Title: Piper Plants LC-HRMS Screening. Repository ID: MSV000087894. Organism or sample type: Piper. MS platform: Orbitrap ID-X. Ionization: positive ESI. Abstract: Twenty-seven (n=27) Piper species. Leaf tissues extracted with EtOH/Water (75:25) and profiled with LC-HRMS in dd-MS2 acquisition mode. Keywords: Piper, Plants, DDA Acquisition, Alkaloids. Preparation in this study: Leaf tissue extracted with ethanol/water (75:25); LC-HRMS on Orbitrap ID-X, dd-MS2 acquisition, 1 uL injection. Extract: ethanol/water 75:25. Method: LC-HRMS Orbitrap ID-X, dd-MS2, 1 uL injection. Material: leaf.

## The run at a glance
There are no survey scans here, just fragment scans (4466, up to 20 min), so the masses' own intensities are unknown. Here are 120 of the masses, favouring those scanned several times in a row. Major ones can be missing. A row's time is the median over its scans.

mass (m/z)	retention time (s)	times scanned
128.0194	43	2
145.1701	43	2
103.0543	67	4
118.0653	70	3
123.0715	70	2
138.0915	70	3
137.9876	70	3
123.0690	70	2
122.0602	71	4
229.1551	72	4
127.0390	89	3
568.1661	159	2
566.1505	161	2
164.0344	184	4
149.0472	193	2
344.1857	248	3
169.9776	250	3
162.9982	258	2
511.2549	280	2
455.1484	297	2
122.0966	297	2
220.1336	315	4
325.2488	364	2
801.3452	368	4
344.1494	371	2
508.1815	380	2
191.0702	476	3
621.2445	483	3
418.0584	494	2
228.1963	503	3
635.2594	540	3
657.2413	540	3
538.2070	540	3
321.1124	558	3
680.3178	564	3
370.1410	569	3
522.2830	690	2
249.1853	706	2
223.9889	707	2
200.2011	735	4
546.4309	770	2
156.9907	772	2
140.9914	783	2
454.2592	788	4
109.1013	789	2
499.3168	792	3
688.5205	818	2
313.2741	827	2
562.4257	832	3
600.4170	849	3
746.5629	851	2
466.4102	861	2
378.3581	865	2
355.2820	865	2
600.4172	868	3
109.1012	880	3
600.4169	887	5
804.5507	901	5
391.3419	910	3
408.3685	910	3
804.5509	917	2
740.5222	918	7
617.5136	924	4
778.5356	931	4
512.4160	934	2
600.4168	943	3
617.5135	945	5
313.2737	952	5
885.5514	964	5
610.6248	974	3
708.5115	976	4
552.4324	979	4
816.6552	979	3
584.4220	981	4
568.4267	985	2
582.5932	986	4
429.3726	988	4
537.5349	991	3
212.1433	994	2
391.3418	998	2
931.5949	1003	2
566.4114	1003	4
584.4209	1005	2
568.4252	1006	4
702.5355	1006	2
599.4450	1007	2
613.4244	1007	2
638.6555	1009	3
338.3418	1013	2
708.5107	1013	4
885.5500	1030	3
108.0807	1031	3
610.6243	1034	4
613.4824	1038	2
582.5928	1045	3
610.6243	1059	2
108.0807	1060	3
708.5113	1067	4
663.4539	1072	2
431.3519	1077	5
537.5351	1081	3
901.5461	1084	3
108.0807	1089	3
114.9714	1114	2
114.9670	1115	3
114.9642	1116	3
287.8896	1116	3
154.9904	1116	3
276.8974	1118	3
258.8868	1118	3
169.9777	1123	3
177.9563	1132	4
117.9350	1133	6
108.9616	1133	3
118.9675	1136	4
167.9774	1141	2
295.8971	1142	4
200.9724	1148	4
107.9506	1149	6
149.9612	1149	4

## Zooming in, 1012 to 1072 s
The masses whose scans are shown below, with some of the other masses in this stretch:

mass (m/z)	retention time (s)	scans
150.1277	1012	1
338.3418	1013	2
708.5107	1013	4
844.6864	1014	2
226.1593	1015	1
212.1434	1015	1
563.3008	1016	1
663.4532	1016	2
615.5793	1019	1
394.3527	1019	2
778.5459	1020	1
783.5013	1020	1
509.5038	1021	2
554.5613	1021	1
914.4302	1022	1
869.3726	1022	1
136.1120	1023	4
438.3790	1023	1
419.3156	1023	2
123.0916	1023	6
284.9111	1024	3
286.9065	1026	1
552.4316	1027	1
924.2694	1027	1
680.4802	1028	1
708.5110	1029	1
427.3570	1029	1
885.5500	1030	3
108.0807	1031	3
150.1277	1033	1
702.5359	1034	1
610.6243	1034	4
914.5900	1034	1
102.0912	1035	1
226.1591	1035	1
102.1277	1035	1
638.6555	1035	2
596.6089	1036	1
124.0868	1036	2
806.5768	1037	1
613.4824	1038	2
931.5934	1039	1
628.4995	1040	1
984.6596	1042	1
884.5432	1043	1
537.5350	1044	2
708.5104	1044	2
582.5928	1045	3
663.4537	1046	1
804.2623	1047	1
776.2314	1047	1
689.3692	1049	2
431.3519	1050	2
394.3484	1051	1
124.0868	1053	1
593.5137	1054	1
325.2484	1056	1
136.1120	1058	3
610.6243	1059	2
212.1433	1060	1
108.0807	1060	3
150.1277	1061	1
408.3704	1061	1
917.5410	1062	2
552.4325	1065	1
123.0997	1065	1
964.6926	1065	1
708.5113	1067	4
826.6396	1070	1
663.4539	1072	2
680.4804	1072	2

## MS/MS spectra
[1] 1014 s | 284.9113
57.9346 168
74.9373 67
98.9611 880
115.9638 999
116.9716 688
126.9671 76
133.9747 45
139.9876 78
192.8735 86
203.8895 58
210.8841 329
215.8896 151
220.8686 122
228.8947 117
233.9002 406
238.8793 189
Reads as inorganic or metal-containing ion.

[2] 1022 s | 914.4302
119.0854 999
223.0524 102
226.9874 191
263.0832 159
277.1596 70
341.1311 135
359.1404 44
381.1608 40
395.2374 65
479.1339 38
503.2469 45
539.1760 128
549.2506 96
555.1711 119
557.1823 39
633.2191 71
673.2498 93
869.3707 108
Neutral losses: C2H7N to 869.3707. Fragments with one fitting formula: 119.0854 C9H11+. No formula scored well. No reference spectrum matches.

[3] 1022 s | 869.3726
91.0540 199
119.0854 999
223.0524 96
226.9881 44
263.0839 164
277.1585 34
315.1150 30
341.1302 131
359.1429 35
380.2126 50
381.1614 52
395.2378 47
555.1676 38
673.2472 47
C53H59O7P2+; most likely C53H58O7P2 as [M+H]+. No structure assigned.
Ranked candidates for C53H58O7P2 [M+H]+: CC(C)(c1ccccc1)c1ccc(OP2OCC3(CO2)COP(=O)(Oc2ccc(C(C)(C)c4ccccc4)cc2C(C)(C)c2ccccc2)OC3)c(C(C)(C)c2ccccc2)c1 (in silico) (0.15); not listed (0.85)
Fragment ions: 91.0540 C7H7+; 119.0854 C9H11+; 223.0524 C11H12O3P+; 263.0839 C14H16O3P+; 341.1302 C20H22O3P+; 381.1614 C23H26O3P+; 395.2378 C29H31O+

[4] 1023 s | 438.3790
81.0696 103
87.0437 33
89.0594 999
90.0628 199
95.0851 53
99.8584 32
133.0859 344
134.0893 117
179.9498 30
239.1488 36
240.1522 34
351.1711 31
C23H52NO6+; most likely C23H48O6 as [M+NH4]+. No structure assigned. Class: Organooxygen compounds.
Ranked candidates for C23H48O6 [M+NH4]+: 2-[2-[2-[2-(2-tridecoxyethoxy)ethoxy]ethoxy]ethoxy]ethanol, CCCCCCCCCCCCCOCCOCCOCCOCCOCCO (0.10); CCCCCCCCCCCC(C)OCCOCCOCCOCCOCCO (in silico) (0.07); not listed (0.83)
Fragment ions: 81.0696 C6H9+; 95.0851 C7H11+

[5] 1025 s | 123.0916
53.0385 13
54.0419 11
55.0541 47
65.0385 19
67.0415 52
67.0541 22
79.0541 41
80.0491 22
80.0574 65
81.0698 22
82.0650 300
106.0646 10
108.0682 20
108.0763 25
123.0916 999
Formula candidates: C7H11N2+, score 0.82. Top candidate: [M+H]+ of C7H10N2. Under C7H11N2+: fragments: 82.0650 C5H8N+, 81.0698 C6H9+, 80.0491 C5H6N+, 79.0541 C6H7+, 67.0541 C5H7+, 65.0385 C5H5+, 55.0541 C4H7+, 53.0385 C4H5+. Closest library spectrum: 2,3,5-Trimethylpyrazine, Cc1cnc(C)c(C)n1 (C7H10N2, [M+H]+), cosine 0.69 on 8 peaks; too weak to name it.

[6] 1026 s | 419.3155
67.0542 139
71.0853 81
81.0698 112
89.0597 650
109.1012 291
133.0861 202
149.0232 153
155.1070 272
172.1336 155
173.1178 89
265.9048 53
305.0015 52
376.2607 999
C26H43O4+; most likely C26H42O4 as [M+H]+. No structure assigned.
Fragment ions: 67.0542 C5H7+; 71.0853 C5H11+; 81.0698 C6H9+; 109.1012 C8H13+; 149.0232 C8H5O3+; 155.1070 C9H15O2+; 173.1178 C9H17O3+; 376.2607 C23H36O4+•

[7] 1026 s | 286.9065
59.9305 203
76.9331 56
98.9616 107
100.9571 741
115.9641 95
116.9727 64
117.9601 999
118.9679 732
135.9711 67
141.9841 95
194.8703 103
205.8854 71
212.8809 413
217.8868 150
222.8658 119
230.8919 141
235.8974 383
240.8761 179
Reads as inorganic or metal-containing ion.

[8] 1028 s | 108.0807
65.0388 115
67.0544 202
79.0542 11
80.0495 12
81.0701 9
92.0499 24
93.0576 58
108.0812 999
Ion formula C7H10N+; adduct and structure open. Class: Pyridines and derivatives.
Fragment ions: 65.0388 C5H5+ loss of C2H5N; 67.0544 C5H7+ loss of C2H3N; 79.0542 C6H7+ loss of CH3N; 80.0495 C5H6N+ loss of C2H4; 81.0701 C6H9+ loss of HCN; 92.0499 C6H6N+ loss of CH4; 93.0576 C6H7N+•; 108.0812 C7H10N+ precursor

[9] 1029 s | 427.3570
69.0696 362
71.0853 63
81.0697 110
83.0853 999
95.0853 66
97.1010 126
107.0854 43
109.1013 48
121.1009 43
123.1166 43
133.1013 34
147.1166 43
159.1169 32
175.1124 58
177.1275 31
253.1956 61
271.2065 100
C29H47O2+; most likely C29H46O2 as [M+H]+. No structure assigned.
Ranked candidates for C29H46O2 [M+H]+: 6-Hydroxystigmasta-4,22-dien-3-one, CCC(C=CC(C)C1CCC2C3CC(O)C4=CC(=O)CCC4(C)C3CCC12C)C(C)C (0.10); 7-Oxostigmasterol, CCC(C=CC(C)C1CCC2C3C(=O)C=C4CC(O)CCC4(C)C3CCC12C)C(C)C (0.10); CCC(C=CC(C)C1CCC2C3CC(=O)C4CC5OC5CC4(C)C3CCC12C)C(C)C (0.07); CCC(C=CC(C)C1CCC2C3CC=C4CC(O)CC(=O)C4(C)C3CCC12C)C(C)C (0.04); not listed (0.69)
Fragment ions: 69.0696 C5H9+; 71.0853 C5H11+; 81.0697 C6H9+; 83.0853 C6H11+; 95.0853 C7H11+; 97.1010 C7H13+; 107.0854 C8H11+; 109.1013 C8H13+; 121.1009 C9H13+; 123.1166 C9H15+; 147.1166 C11H15+; 175.1124 C12H15O+; 253.1956 C19H25+

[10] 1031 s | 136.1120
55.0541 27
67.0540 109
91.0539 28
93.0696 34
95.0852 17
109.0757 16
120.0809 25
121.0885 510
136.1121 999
Ion formula C9H14N+; adduct and structure open.
Fragment ions: 55.0541 C4H7+ loss of C5H7N; 67.0540 C5H7+ loss of C4H7N; 91.0539 C7H7+ loss of C2H7N; 93.0696 C7H9+ loss of C2H5N; 120.0809 C8H10N+ loss of CH4; 121.0885 C8H11N+•; 136.1121 C9H14N+ precursor

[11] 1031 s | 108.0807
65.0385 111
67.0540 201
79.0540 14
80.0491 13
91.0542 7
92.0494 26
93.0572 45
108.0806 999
Ion formula C7H10N+; adduct and structure open.
Fragment ions: 65.0385 C5H5+ loss of C2H5N; 67.0540 C5H7+ loss of C2H3N; 79.0540 C6H7+ loss of CH3N; 80.0491 C5H6N+ loss of C2H4; 92.0494 C6H6N+ loss of CH4; 93.0572 C6H7N+•; 108.0806 C7H10N+ precursor

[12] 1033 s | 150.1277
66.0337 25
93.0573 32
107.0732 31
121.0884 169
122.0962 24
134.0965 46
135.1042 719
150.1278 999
Ion formula C10H16N+; adduct and structure open.
Fragment ions: 121.0884 C8H11N+•; 134.0965 C9H12N+ loss of CH4; 135.1042 C9H13N+•; 150.1278 C10H16N+ precursor

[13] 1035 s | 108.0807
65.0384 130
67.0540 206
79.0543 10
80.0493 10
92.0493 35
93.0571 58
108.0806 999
Ion formula C7H10N+; adduct and structure open. Class: Pyridines and derivatives.
Fragment ions: 65.0384 C5H5+ loss of C2H5N; 67.0540 C5H7+ loss of C2H3N; 79.0543 C6H7+ loss of CH3N; 80.0493 C5H6N+ loss of C2H4; 92.0493 C6H6N+ loss of CH4; 93.0571 C6H7N+•; 108.0806 C7H10N+ precursor

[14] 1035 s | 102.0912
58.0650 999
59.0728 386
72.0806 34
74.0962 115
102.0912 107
Ion formula C5H12NO+; adduct and structure open. Class: Organonitrogen compounds.
Fragment ions: 58.0650 C3H8N+ loss of C2H4O; 74.0962 C4H12N+ loss of CO; 102.0912 C5H12NO+ precursor

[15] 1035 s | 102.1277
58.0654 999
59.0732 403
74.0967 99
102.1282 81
C6H16N+; most likely C6H15N as [M+H]+. No structure assigned. Class: Organonitrogen compounds.
Ranked candidates for C6H15N [M+H]+: Triethylamine, CCN(CC)CC (0.32); hexylamine, CCCCCCN (0.03); not listed (0.65)
Fragment ions: 58.0654 C3H8N+ loss of C3H8; 74.0967 C4H12N+ loss of C2H4; 102.1282 C6H16N+ precursor

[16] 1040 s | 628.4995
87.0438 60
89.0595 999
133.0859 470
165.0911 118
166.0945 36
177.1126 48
C32H70NO10+; most likely C32H66O10 as [M+NH4]+. No structure assigned. Class: Organooxygen compounds.
Ranked candidates for C32H66O10 [M+NH4]+: CCCCCCCCCCCCCCOCCOCCOCCOCCOCCOCCOCCOCCOCCO (0.53); not listed (0.47)
Fragment ions: 87.0438 C4H7O2+; 89.0595 C4H9O2+; 133.0859 C6H13O3+; 165.0911 C10H13O2+; 177.1126 C8H17O4+

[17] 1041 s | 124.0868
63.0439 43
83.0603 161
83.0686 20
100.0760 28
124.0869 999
Ion formula C6H10N3+; adduct and structure open.
Fragment ions: 83.0603 C4H7N2+ loss of C2H3N; 124.0869 C6H10N3+ precursor

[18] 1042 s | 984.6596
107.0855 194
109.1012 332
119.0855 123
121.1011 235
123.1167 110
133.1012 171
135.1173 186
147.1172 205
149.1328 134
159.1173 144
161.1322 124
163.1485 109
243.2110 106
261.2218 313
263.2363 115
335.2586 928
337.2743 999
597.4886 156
Fragments with one fitting formula: 163.1485 C12H19+, 161.1322 C12H17+, 159.1173 C12H15+, 149.1328 C11H17+, 147.1172 C11H15+, 135.1173 C10H15+, 133.1012 C10H13+, 123.1167 C9H15+, 121.1011 C9H13+, 119.0855 C9H11+, 109.1012 C8H13+, 107.0855 C8H11+. No formula scored well. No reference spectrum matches.

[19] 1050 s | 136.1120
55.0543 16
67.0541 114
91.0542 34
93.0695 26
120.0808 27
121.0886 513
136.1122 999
Ion formula C9H14N+; adduct and structure open.
Fragment ions: 67.0541 C5H7+ loss of C4H7N; 91.0542 C7H7+ loss of C2H7N; 93.0695 C7H9+ loss of C2H5N; 120.0808 C8H10N+ loss of CH4; 121.0886 C8H11N+•; 136.1122 C9H14N+ precursor

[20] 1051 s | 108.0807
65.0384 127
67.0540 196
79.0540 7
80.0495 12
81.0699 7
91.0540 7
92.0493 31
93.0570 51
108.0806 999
Ion formula C7H10N+; adduct and structure open.
Fragment ions: 65.0384 C5H5+ loss of C2H5N; 67.0540 C5H7+ loss of C2H3N; 80.0495 C5H6N+ loss of C2H4; 92.0493 C6H6N+ loss of CH4; 93.0570 C6H7N+•; 108.0806 C7H10N+ precursor

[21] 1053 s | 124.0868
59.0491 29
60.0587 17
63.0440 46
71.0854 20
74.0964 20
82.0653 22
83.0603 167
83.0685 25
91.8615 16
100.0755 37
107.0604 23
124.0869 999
Ion formula C6H10N3+; adduct and structure open.
Fragment ions: 82.0653 C5H8N+ loss of CH2N2; 83.0603 C4H7N2+ loss of C2H3N; 107.0604 C6H7N2+ loss of NH3; 124.0869 C6H10N3+ precursor

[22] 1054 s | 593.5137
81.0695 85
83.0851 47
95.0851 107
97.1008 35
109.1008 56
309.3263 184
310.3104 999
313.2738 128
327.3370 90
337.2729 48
Best ion formula, uncertain: C37H69O5+. Much of the strong signal is not assigned to this ion.

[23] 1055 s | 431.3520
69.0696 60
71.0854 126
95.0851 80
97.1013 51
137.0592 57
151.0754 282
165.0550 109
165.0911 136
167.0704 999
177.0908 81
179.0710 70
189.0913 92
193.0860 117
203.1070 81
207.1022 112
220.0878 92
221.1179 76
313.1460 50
C28H47O3+; most likely C28H46O3 as [M+H]+. No structure assigned.
Ranked candidates for C28H46O3 [M+H]+: CC(=CCC1=C(O)C(C)=C(C)C(=O)C1=O)CCCC(C)CCCC(C)CCCC(C)C (0.25); CC1=C(C)C2=C(CCC(C)(CCCC(C)CCCC(C)CCCC(C)C)O2)C(=O)C1=O (0.19); 2-hexadecyl-2,7,8-trimethyl-3,4-dihydrochromene-5,6-dione, CCCCCCCCCCCCCCCCC1(C)CCC2=C(O1)C(C)=C(C)C(=O)C2=O (0.03); not listed (0.53)
Fragment ions: 69.0696 C5H9+; 71.0854 C5H11+; 95.0851 C7H11+; 97.1013 C7H13+; 137.0592 C8H9O2+; 151.0754 C9H11O2+; 165.0550 C9H9O3+; 165.0911 C10H13O2+; 167.0704 C9H11O3+; 177.0908 C11H13O2+; 179.0710 C10H11O3+; 189.0913 C12H13O2+; 193.0860 C11H13O3+; 203.1070 C13H15O2+; 207.1022 C12H15O3+; 221.1179 C13H17O3+

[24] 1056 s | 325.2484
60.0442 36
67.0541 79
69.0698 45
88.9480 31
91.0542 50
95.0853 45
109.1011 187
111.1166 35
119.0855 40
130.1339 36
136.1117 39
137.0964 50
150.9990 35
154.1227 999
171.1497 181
C18H33N2O3+; most likely C18H32N2O3 as [M+H]+. No structure assigned.
Fragment ions: 67.0541 C5H7+; 69.0698 C5H9+; 91.0542 C7H7+; 95.0853 C7H11+; 109.1011 C8H13+; 119.0855 C9H11+; 137.0964 C9H13O+; 154.1227 C9H16NO+; 171.1497 C9H19N2O+

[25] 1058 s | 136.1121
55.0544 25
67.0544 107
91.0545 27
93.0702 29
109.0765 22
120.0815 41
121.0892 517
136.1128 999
Ion formula C9H14N+; adduct and structure open.
Fragment ions: 55.0544 C4H7+ loss of C5H7N; 67.0544 C5H7+ loss of C4H7N; 91.0545 C7H7+ loss of C2H7N; 93.0702 C7H9+ loss of C2H5N; 120.0815 C8H10N+ loss of CH4; 121.0892 C8H11N+•; 136.1128 C9H14N+ precursor

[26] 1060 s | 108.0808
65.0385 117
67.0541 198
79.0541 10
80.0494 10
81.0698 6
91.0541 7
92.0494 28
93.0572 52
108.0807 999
Ion formula C7H10N+; adduct and structure open. Class: Pyridines and derivatives.
Fragment ions: 65.0385 C5H5+ loss of C2H5N; 67.0541 C5H7+ loss of C2H3N; 79.0541 C6H7+ loss of CH3N; 80.0494 C5H6N+ loss of C2H4; 92.0494 C6H6N+ loss of CH4; 93.0572 C6H7N+•; 108.0807 C7H10N+ precursor

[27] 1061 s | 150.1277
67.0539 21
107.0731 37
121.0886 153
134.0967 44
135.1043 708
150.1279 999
Ion formula C10H16N+; adduct and structure open.
Fragment ions: 121.0886 C8H11N+•; 134.0967 C9H12N+ loss of CH4; 135.1043 C9H13N+•; 150.1279 C10H16N+ precursor

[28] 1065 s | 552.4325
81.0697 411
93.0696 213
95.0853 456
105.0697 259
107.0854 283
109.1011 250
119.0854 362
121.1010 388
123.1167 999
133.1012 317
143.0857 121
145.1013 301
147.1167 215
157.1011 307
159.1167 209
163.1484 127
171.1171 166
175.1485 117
Fragments with one fitting formula: 171.1171 C13H15+, 163.1484 C12H19+, 159.1167 C12H15+, 157.1011 C12H13+, 147.1167 C11H15+, 145.1013 C11H13+, 143.0857 C11H11+, 133.1012 C10H13+, 123.1167 C9H15+, 121.1010 C9H13+, 119.0854 C9H11+, 109.1011 C8H13+, 107.0854 C8H11+, 105.0697 C8H9+, 95.0853 C7H11+, 93.0696 C7H9+, 81.0697 C6H9+. No formula scored well. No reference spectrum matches.

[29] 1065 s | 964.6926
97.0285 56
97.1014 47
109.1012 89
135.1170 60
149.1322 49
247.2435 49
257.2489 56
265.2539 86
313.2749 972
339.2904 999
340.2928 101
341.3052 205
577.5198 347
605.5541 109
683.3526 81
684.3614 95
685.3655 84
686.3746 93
Fragments with one fitting formula: 135.1170 C10H15+, 109.1012 C8H13+, 97.0285 C5H5O2+. No formula scored well. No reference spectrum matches.

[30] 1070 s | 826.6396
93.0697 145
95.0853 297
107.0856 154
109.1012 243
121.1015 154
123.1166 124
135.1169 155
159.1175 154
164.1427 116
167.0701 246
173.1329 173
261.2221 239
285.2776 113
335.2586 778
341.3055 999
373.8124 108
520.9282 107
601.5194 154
Fragments with one fitting formula: 173.1329 C13H17+, 164.1427 C11H18N+, 135.1169 C10H15+, 123.1166 C9H15+, 121.1015 C9H13+, 109.1012 C8H13+, 107.0856 C8H11+, 95.0853 C7H11+, 93.0697 C7H9+. No formula scored well. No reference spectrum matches.

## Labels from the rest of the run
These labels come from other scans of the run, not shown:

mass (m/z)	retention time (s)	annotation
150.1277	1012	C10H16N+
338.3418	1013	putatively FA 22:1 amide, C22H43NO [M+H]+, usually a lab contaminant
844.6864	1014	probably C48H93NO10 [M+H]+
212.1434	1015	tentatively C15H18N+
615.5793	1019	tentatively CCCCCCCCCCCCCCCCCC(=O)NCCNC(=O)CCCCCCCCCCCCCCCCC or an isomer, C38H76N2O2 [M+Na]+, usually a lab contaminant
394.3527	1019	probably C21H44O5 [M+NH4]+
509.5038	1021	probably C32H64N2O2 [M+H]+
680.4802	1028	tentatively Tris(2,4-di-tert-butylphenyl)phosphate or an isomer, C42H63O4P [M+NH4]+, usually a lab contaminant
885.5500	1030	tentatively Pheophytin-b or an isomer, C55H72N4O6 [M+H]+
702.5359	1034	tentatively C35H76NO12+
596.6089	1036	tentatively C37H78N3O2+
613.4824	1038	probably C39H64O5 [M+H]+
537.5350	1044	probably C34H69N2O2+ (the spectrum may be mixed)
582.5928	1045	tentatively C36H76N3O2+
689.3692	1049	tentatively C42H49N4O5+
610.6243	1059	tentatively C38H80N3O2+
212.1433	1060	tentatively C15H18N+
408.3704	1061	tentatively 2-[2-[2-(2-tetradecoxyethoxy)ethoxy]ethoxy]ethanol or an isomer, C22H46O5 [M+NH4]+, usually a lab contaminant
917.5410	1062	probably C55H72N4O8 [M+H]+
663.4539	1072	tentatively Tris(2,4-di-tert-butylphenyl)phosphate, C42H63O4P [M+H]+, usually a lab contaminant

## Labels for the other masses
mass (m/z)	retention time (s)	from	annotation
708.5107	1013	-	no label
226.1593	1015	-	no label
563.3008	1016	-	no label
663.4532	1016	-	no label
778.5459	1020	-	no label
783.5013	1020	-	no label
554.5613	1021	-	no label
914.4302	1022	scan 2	no label
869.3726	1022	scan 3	probably C53H58O7P2 [M+H]+
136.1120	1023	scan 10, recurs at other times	C9H14N+ (perhaps background, or a peak's tail)
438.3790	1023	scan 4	probably C23H48O6 [M+NH4]+
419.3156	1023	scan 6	probably C26H42O4 [M+H]+
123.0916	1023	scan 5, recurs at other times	no label (perhaps background, or a peak's tail)
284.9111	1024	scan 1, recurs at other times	probably an inorganic or metal-containing ion (perhaps background, or a peak's tail)
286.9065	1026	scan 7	probably an inorganic or metal-containing ion
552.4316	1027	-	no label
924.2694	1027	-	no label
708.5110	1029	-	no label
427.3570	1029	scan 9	probably C29H46O2 [M+H]+
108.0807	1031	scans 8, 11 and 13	C7H10N+
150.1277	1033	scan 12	C10H16N+
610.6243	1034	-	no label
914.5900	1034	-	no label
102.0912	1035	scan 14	C5H12NO+
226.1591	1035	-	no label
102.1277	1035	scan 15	probably C6H15N [M+H]+
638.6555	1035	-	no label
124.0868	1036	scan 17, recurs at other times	C6H10N3+ (perhaps background, or a peak's tail)
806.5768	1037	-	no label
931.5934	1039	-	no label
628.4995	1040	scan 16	probably C32H66O10 [M+NH4]+
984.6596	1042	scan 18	no label
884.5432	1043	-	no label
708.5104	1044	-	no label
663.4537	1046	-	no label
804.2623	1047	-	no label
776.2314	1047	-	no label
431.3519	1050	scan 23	probably C28H46O3 [M+H]+
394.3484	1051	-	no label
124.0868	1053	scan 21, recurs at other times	C6H10N3+ (perhaps background, or a peak's tail)
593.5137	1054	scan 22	tentatively C37H69O5+ (the spectrum may be mixed)
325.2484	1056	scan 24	probably C18H32N2O3 [M+H]+
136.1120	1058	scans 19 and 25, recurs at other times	C9H14N+ (perhaps background, or a peak's tail)
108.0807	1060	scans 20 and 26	C7H10N+
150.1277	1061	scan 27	C10H16N+
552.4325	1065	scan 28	no label
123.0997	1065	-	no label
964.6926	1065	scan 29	no label
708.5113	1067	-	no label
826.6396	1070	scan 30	no label
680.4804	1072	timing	probably [M+NH4]+ of the molecule that gives 663.4539 (tentatively Tris(2,4-di-tert-butylphenyl)phosphate), usually a lab contaminant

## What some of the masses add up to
- At 1072 s, 2 masses probably come from one molecule, tentatively Tris(2,4-di-tert-butylphenyl)phosphate (C42H63O4P), usually a lab contaminant: 663.4539 [M+H]+ and 680.4804 [M+NH4]+.